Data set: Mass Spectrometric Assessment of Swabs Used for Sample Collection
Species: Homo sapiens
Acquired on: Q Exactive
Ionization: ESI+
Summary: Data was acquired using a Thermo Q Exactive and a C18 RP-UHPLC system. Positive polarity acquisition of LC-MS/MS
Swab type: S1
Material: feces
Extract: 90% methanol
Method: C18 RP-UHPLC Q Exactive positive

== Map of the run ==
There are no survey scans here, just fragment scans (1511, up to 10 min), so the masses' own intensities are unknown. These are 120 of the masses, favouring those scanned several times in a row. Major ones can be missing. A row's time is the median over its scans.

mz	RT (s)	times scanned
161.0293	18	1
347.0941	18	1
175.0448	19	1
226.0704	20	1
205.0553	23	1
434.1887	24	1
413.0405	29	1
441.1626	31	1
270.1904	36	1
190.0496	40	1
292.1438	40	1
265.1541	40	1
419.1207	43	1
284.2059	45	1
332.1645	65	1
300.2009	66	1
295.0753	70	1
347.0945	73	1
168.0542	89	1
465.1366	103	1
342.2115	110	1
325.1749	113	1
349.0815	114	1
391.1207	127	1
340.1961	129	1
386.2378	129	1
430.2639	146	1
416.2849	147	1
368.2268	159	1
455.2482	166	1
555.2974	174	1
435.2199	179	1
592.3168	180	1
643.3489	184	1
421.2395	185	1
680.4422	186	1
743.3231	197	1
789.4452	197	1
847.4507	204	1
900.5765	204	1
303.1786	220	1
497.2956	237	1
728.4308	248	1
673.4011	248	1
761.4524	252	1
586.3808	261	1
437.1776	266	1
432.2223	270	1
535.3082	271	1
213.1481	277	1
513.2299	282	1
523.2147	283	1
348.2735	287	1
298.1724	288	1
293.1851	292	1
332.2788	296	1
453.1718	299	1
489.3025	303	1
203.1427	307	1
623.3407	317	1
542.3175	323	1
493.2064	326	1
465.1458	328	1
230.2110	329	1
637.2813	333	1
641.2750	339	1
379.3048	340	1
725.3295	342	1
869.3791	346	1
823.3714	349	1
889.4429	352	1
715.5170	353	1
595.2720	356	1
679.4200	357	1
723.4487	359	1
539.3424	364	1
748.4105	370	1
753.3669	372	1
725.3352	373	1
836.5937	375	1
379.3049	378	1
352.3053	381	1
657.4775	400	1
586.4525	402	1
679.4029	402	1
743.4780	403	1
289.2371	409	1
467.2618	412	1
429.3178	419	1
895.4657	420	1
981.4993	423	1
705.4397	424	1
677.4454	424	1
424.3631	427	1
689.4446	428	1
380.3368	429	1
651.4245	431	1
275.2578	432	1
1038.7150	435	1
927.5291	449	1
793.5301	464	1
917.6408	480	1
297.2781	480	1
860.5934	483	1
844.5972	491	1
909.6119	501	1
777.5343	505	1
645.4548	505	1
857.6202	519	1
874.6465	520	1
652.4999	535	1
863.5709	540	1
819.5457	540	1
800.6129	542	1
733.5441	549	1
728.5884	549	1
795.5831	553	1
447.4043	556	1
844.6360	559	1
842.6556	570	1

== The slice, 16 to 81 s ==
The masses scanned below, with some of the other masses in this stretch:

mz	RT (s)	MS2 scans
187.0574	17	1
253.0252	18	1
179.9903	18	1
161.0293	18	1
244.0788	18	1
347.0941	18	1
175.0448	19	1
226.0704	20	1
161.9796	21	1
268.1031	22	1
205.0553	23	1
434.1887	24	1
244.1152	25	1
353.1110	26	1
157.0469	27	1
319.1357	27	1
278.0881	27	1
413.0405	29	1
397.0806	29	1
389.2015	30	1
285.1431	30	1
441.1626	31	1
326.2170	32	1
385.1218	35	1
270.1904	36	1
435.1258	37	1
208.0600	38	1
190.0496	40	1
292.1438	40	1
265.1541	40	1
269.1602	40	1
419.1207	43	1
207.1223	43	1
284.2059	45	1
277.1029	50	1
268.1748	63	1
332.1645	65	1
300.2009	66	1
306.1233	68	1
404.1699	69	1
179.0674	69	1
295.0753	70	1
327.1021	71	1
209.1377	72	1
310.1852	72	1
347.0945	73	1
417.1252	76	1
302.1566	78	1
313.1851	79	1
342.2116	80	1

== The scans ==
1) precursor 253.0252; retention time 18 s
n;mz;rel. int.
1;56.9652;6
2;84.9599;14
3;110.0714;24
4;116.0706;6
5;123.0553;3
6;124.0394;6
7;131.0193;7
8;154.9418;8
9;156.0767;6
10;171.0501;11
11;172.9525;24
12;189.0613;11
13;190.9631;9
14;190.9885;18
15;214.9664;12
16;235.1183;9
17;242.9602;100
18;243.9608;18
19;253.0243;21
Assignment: Formula: undetermined. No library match.

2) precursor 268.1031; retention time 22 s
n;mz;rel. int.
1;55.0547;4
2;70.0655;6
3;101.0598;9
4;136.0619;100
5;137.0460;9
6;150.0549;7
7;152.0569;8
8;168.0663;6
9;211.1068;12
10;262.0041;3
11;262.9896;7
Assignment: [M+H]+ of C10H13N5O4; probably Adenosine, Nc1ncnc2c1ncn2C1OC(CO)C(O)C1O or a near isomer. (p = 0.80).
Peak assignments:
- m/z 70.0655 C4H8N+ loss of C6H6N4O4
- m/z 101.0598 C5H9O2+ loss of C5H5N5O2
- m/z 136.0619 C5H6N5+ loss of C5H8O4
- m/z 137.0460 C5H5N4O+ loss of C5H9NO3
- m/z 150.0549 C8H8NO2+ loss of C2H6N4O2
- m/z 152.0569 C5H6N5O+ loss of C5H8O3
- m/z 168.0663 C8H10NO3+ loss of C2H4N4O
- m/z 211.1068 C8H13N5O2+•
Candidates for C10H13N5O4 [M+H]+, with the chance of each:
- Adenosine, Nc1ncnc2c1ncn2C1OC(CO)C(O)C1O 44%
- not listed 56%

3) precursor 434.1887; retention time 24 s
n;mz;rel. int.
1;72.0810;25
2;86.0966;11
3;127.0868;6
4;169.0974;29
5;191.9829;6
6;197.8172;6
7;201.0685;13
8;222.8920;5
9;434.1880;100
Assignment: C17H32N5O4S2+; most likely C17H31N5O4S2 as [M+H]+. No structure assigned. A better scan would help confirm this. (p = 0.80).
Peak assignments:
- m/z 72.0810 C4H10N+
- m/z 86.0966 C5H12N+
- m/z 127.0868 C6H11N2O+
- m/z 169.0974 C8H13N2O2+
- m/z 201.0685 C8H13N2O2S+
- m/z 434.1880 C17H32N5O4S2+ precursor

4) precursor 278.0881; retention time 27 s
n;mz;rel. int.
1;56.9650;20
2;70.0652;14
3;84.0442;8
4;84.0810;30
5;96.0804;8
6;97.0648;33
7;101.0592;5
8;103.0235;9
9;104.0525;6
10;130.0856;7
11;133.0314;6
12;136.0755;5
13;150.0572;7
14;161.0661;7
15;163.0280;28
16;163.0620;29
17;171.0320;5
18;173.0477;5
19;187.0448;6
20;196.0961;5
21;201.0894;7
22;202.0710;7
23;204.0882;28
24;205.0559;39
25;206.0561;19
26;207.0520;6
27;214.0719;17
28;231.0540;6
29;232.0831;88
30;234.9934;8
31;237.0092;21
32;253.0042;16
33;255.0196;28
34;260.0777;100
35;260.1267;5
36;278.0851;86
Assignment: Losses from the precursor: H2O to 260.0777, CH2O2 to 232.0831, CH2O2 + H2O to 214.0719, C2H2O3 to 204.0882. By mass alone: 97.0648 C6H9O+, 96.0804 C6H10N+, 84.0810 C5H10N+, 84.0442 C4H6NO+, 70.0652 C4H8N+. Often a marker: 84.0810 (lysine or pipecolate immonium); isomers are possible. Formula: undetermined. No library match.

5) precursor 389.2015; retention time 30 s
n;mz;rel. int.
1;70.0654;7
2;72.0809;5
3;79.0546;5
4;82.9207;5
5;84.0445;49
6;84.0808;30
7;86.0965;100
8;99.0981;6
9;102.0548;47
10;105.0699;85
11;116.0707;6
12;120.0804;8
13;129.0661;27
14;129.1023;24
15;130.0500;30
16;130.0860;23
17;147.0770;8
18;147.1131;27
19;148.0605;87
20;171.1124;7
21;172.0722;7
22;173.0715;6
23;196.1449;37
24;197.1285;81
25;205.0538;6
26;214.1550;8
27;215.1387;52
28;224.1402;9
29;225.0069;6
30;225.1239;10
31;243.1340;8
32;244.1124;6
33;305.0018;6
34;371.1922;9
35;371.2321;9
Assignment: [M+H]+ of C16H28N4O7; a weak lead is Gln-Leu-Glu, CC(C)CC(NC(=O)C(N)CCC(N)=O)C(=O)NC(CCC(=O)O)C(=O)O or something close to it. (p = 0.52). Likely class: Polypeptides.
Peak assignments:
- m/z 70.0654 C4H8N+
- m/z 72.0809 C4H10N+
- m/z 79.0546 C6H7+
- m/z 84.0445 C4H6NO+
- m/z 84.0808 C5H10N+
- m/z 86.0965 C5H12N+
- m/z 102.0548 C4H8NO2+
- m/z 105.0699 C8H9+
- m/z 116.0707 C5H10NO2+
- m/z 120.0804 C8H10N+
- m/z 129.0661 C5H9N2O2+
- m/z 129.1023 C6H13N2O+
- m/z 130.0500 C5H8NO3+
- m/z 130.0860 C6H12NO2+
- m/z 147.0770 C5H11N2O3+
- m/z 147.1131 C6H15N2O2+
- m/z 148.0605 C5H10NO4+
- m/z 171.1124 C8H15N2O2+
- m/z 172.0722 C6H10N3O3+
- m/z 173.0715 C10H9N2O+
- m/z 196.1449 C10H18N3O+ loss of C6H11NO6
- m/z 197.1285 C10H17N2O2+ loss of C6H12N2O5
- m/z 214.1550 C10H20N3O2+ loss of C6H9NO5
- m/z 215.1387 C10H19N2O3+ loss of C6H10N2O4
- m/z 224.1402 C11H18N3O2+ loss of C5H11NO5
- m/z 225.1239 C11H17N2O3+ loss of C5H12N2O4
- m/z 243.1340 C11H19N2O4+ loss of C5H10N2O3
- m/z 371.1922 C16H27N4O6+ loss of H2O

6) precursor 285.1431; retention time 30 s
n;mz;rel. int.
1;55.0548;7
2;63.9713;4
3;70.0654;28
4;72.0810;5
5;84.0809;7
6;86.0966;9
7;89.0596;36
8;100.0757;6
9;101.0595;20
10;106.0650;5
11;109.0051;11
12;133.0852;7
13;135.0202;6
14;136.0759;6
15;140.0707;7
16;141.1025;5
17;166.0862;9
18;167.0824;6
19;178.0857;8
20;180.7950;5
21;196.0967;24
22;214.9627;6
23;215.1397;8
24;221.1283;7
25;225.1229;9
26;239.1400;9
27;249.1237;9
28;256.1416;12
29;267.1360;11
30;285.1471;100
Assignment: Losses from the precursor: C2H4O2 to 225.1229, CH2O2 + H2O to 221.1283. Candidate ion formulas, none certain: C13H21N2O5+, score 0.81. The first would be C13H20N2O5 as [M+H]+. If C13H21N2O5+: fragments: 249.1237 C13H17N2O3+, 239.1400 C12H19N2O3+, 225.1229 C11H17N2O3+, 221.1283 C12H17N2O2+, 215.1397 C10H19N2O3+, 196.0967 C10H14NO3+, 178.0857 C10H12NO2+, 167.0824 C8H11N2O2+, 166.0862 C9H12NO2+, 141.1025 C7H13N2O+, 140.0707 C7H10NO2+, 136.0759 C8H10NO+, 106.0650 C7H8N+, 101.0595 C5H9O2+, 100.0757 C5H10NO+, 89.0596 C4H9O2+, 86.0966 C5H12N+, 84.0809 C5H10N+, 72.0810 C4H10N+, 70.0654 C4H8N+, 55.0548 C4H7+. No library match.

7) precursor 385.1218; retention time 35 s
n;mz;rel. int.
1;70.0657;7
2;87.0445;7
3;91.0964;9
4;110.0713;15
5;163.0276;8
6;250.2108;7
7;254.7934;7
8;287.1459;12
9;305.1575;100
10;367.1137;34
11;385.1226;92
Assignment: [M+Na]+ of C12H27O10P, probably hexaethylene glycol monophosphate, O=P(O)(O)OCCOCCOCCOCCOCCOCCO. (p = 0.71). Likely class: Organic phosphoric acids and derivatives.
Peak assignments:
- m/z 87.0445 C4H7O2+
- m/z 287.1459 C12H24NaO6+ loss of H3PO4
- m/z 305.1575 C12H26NaO7+ loss of HPO3
- m/z 367.1137 C12H25NaO9P+ loss of H2O
- m/z 385.1226 C12H27NaO10P+ precursor
Candidates for C12H27O10P [M+Na]+, with the chance of each:
- hexaethylene glycol monophosphate, O=P(O)(O)OCCOCCOCCOCCOCCOCCO 71%
- not listed 29%

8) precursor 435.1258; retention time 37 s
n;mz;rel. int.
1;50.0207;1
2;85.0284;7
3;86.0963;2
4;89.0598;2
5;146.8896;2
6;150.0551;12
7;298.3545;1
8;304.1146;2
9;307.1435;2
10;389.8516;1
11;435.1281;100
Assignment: By mass alone: 89.0598 C4H9O2+, 86.0963 C5H12N+, 85.0284 C4H5O2+. Often a marker: 89.0598 (polyethylene glycol unit); isomers are possible. Formula: undetermined. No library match.

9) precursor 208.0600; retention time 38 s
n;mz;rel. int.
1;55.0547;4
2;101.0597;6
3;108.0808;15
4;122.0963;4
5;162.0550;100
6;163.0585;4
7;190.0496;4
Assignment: C10H10NO4+; most likely C10H9NO4 as [M+H]+. No structure assigned. (p = 0.92).
Peak assignments:
- m/z 108.0808 C7H10N+ loss of C3O4
- m/z 162.0550 C9H8NO2+ loss of CH2O2
- m/z 190.0496 C10H8NO3+ loss of H2O

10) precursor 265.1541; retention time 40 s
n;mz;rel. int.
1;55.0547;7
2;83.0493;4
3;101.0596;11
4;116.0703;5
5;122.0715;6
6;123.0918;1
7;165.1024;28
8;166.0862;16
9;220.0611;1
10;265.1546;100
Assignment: Ion formula C14H21N2O3+; adduct and structure open. (p = 0.99).
Peak assignments:
- m/z 55.0547 C4H7+
- m/z 83.0493 C5H7O+ loss of C9H14N2O2
- m/z 101.0596 C5H9O2+ loss of C9H12N2O
- m/z 116.0703 C5H10NO2+ loss of C9H11NO
- m/z 165.1024 C9H13N2O+ loss of C5H8O2
- m/z 166.0862 C9H12NO2+ loss of C5H9NO
- m/z 265.1546 C14H21N2O3+ precursor

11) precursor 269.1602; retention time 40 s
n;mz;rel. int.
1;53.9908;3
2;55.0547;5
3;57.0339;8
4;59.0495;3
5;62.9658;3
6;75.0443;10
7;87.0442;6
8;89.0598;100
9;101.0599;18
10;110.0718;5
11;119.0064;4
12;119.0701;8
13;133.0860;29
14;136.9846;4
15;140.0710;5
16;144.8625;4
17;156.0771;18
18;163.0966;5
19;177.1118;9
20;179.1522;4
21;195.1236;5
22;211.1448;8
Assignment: Candidate ion formulas, none certain: C12H21N4O3+, score 0.66. The first would be C12H20N4O3 as [M+H]+. If C12H21N4O3+: assigned product ions: 211.1448 C11H19N2O2+, 195.1236 C9H15N4O+, 156.0771 C6H10N3O2+, 140.0710 C7H10NO2+, 119.0701 C5H11O3+, 110.0718 C5H8N3+, 101.0599 C5H9O2+, 87.0442 C4H7O2+, 75.0443 C3H7O2+, 57.0339 C3H5O+, 55.0547 C4H7+. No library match.

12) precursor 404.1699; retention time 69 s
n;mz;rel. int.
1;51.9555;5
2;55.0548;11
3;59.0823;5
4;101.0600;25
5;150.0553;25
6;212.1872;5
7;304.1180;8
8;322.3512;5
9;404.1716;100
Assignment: Ion formula probably C21H26NO7+. (p = 0.69).
Peak assignments:
- m/z 55.0548 C4H7+
- m/z 101.0600 C5H9O2+
- m/z 150.0553 C8H8NO2+
- m/z 304.1180 C16H18NO5+ loss of C5H8O2
- m/z 404.1716 C21H26NO7+ precursor

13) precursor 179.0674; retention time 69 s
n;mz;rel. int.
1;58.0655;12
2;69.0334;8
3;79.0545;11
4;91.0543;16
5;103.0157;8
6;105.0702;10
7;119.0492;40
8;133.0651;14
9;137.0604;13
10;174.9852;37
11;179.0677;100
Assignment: Ion formula probably C8H12NaO3+. This ion alone may not settle the call. (p = 0.74).
Peak assignments:
- m/z 69.0334 C4H5O+ loss of C4H7NaO2
- m/z 79.0545 C6H7+ loss of C2H5NaO3
- m/z 91.0543 C7H7+
- m/z 103.0157 C5H4NaO+ loss of C3H8O2
- m/z 105.0702 C8H9+
- m/z 119.0492 C8H7O+
- m/z 137.0604 C8H9O2+
- m/z 179.0677 C8H12NaO3+ precursor

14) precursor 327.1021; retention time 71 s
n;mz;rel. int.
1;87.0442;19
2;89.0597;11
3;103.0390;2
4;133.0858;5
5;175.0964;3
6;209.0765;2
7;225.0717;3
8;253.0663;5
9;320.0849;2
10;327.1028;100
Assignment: Formula C19H15FO4 ([M+H]+), rings plus double bonds: 12. No structure assigned.
Peak assignments:
- m/z 87.0442 C4H7O2+
- m/z 103.0390 C4H7O3+
- m/z 209.0765 C15H10F+ loss of C4H6O4
- m/z 225.0717 C15H10FO+ loss of C4H6O3
- m/z 253.0663 C16H10FO2+ loss of C3H6O2
- m/z 327.1028 C19H16FO4+ precursor

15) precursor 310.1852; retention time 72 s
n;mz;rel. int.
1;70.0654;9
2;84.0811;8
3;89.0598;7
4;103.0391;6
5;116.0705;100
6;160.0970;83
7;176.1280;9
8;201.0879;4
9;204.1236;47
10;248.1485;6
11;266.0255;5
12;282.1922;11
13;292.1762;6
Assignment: C13H28NO7+; most likely C13H27NO7 as [M+H]+. No structure assigned. (p = 0.97).
Peak assignments:
- m/z 70.0654 C4H8N+
- m/z 84.0811 C5H10N+
- m/z 89.0598 C4H9O2+
- m/z 103.0391 C4H7O3+
- m/z 116.0705 C5H10NO2+ loss of C8H18O5
- m/z 160.0970 C7H14NO3+ loss of C6H14O4
- m/z 176.1280 C8H18NO3+ loss of C5H10O4
- m/z 204.1236 C9H18NO4+ loss of C4H10O3
- m/z 248.1485 C11H22NO5+ loss of C2H6O2
- m/z 282.1922 C12H28NO6+ loss of CO
- m/z 292.1762 C13H26NO6+ loss of H2O
Candidates for C13H27NO7 [M+H]+, with the chance of each:
- O=CN(CCOCCOCCO)CCOCCOCCO (in silico) 16%
- CNC(=O)COCCOCCOCCOCCOCCO 5%
- not listed 79%

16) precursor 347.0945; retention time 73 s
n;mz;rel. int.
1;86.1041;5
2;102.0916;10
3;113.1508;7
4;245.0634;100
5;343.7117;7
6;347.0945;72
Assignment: Ion formula probably C12H20NaO10+. (p = 0.52).
Peak assignments:
- m/z 245.0634 C8H14NaO7+ loss of C4H6O3
- m/z 347.0945 C12H20NaO10+ precursor

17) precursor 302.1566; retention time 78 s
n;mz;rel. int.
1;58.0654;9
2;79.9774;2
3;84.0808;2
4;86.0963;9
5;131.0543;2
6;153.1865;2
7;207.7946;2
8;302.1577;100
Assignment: C12H25NNaO6+; most likely C12H25NO6 as [M+Na]+. No structure assigned. This ion alone may not settle the call. (p = 0.89).
Peak assignments:
- m/z 58.0654 C3H8N+
- m/z 84.0808 C5H10N+
- m/z 86.0963 C5H12N+
- m/z 302.1577 C12H25NNaO6+ precursor

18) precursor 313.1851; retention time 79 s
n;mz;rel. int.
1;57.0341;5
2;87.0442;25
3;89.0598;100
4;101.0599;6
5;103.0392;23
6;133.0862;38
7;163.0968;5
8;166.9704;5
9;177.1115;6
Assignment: C13H29O8+; most likely C13H28O8 as [M+H]+. No structure assigned. (p = 0.92).
Peak assignments:
- m/z 57.0341 C3H5O+
- m/z 87.0442 C4H7O2+
- m/z 89.0598 C4H9O2+
- m/z 101.0599 C5H9O2+
- m/z 103.0392 C4H7O3+
- m/z 163.0968 C7H15O4+ loss of C6H14O4

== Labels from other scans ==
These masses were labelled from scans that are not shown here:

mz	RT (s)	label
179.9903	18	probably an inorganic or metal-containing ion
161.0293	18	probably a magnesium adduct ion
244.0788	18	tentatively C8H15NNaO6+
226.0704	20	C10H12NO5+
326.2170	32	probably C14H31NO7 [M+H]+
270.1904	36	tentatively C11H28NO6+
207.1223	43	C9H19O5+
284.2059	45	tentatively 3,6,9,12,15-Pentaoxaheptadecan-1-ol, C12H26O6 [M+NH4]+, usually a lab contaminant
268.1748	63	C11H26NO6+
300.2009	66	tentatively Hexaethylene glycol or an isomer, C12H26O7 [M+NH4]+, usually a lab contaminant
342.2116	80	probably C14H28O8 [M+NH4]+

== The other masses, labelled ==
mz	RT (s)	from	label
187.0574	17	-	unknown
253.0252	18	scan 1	unknown
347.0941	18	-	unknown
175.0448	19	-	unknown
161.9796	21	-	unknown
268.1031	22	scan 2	likely Adenosine or an isomer, C10H13N5O4 [M+H]+
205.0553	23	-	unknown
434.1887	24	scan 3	probably C17H31N5O4S2 [M+H]+
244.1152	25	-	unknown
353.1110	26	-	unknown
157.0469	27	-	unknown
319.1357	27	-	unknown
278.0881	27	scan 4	unknown
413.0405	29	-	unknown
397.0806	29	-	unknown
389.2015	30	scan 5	tentatively Gln-Leu-Glu or an isomer, C16H28N4O7 [M+H]+
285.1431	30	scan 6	unknown
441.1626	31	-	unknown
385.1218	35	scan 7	likely hexaethylene glycol monophosphate, C12H27O10P [M+Na]+, usually a lab contaminant
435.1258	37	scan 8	unknown
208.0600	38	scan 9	probably C10H9NO4 [M+H]+
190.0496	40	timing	probably [M+H-H2O]+ of the molecule that gives 208.0600 (C10H9NO4)
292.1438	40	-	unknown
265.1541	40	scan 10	C14H21N2O3+
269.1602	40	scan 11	unknown
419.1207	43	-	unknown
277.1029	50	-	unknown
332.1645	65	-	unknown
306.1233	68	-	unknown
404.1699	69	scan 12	tentatively C21H26NO7+
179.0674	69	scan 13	tentatively C8H12NaO3+
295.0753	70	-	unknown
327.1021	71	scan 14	probably C19H15FO4 [M+H]+
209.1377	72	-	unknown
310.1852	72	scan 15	probably C13H27NO7 [M+H]+
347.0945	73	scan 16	tentatively C12H20NaO10+
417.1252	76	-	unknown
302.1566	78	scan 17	probably C12H25NO6 [M+Na]+
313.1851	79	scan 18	probably C13H28O8 [M+H]+

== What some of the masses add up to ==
- At 38 s, 2 masses probably come from one molecule, C10H9NO4: 208.0600 [M+H]+ and 190.0496 [M+H-H2O]+.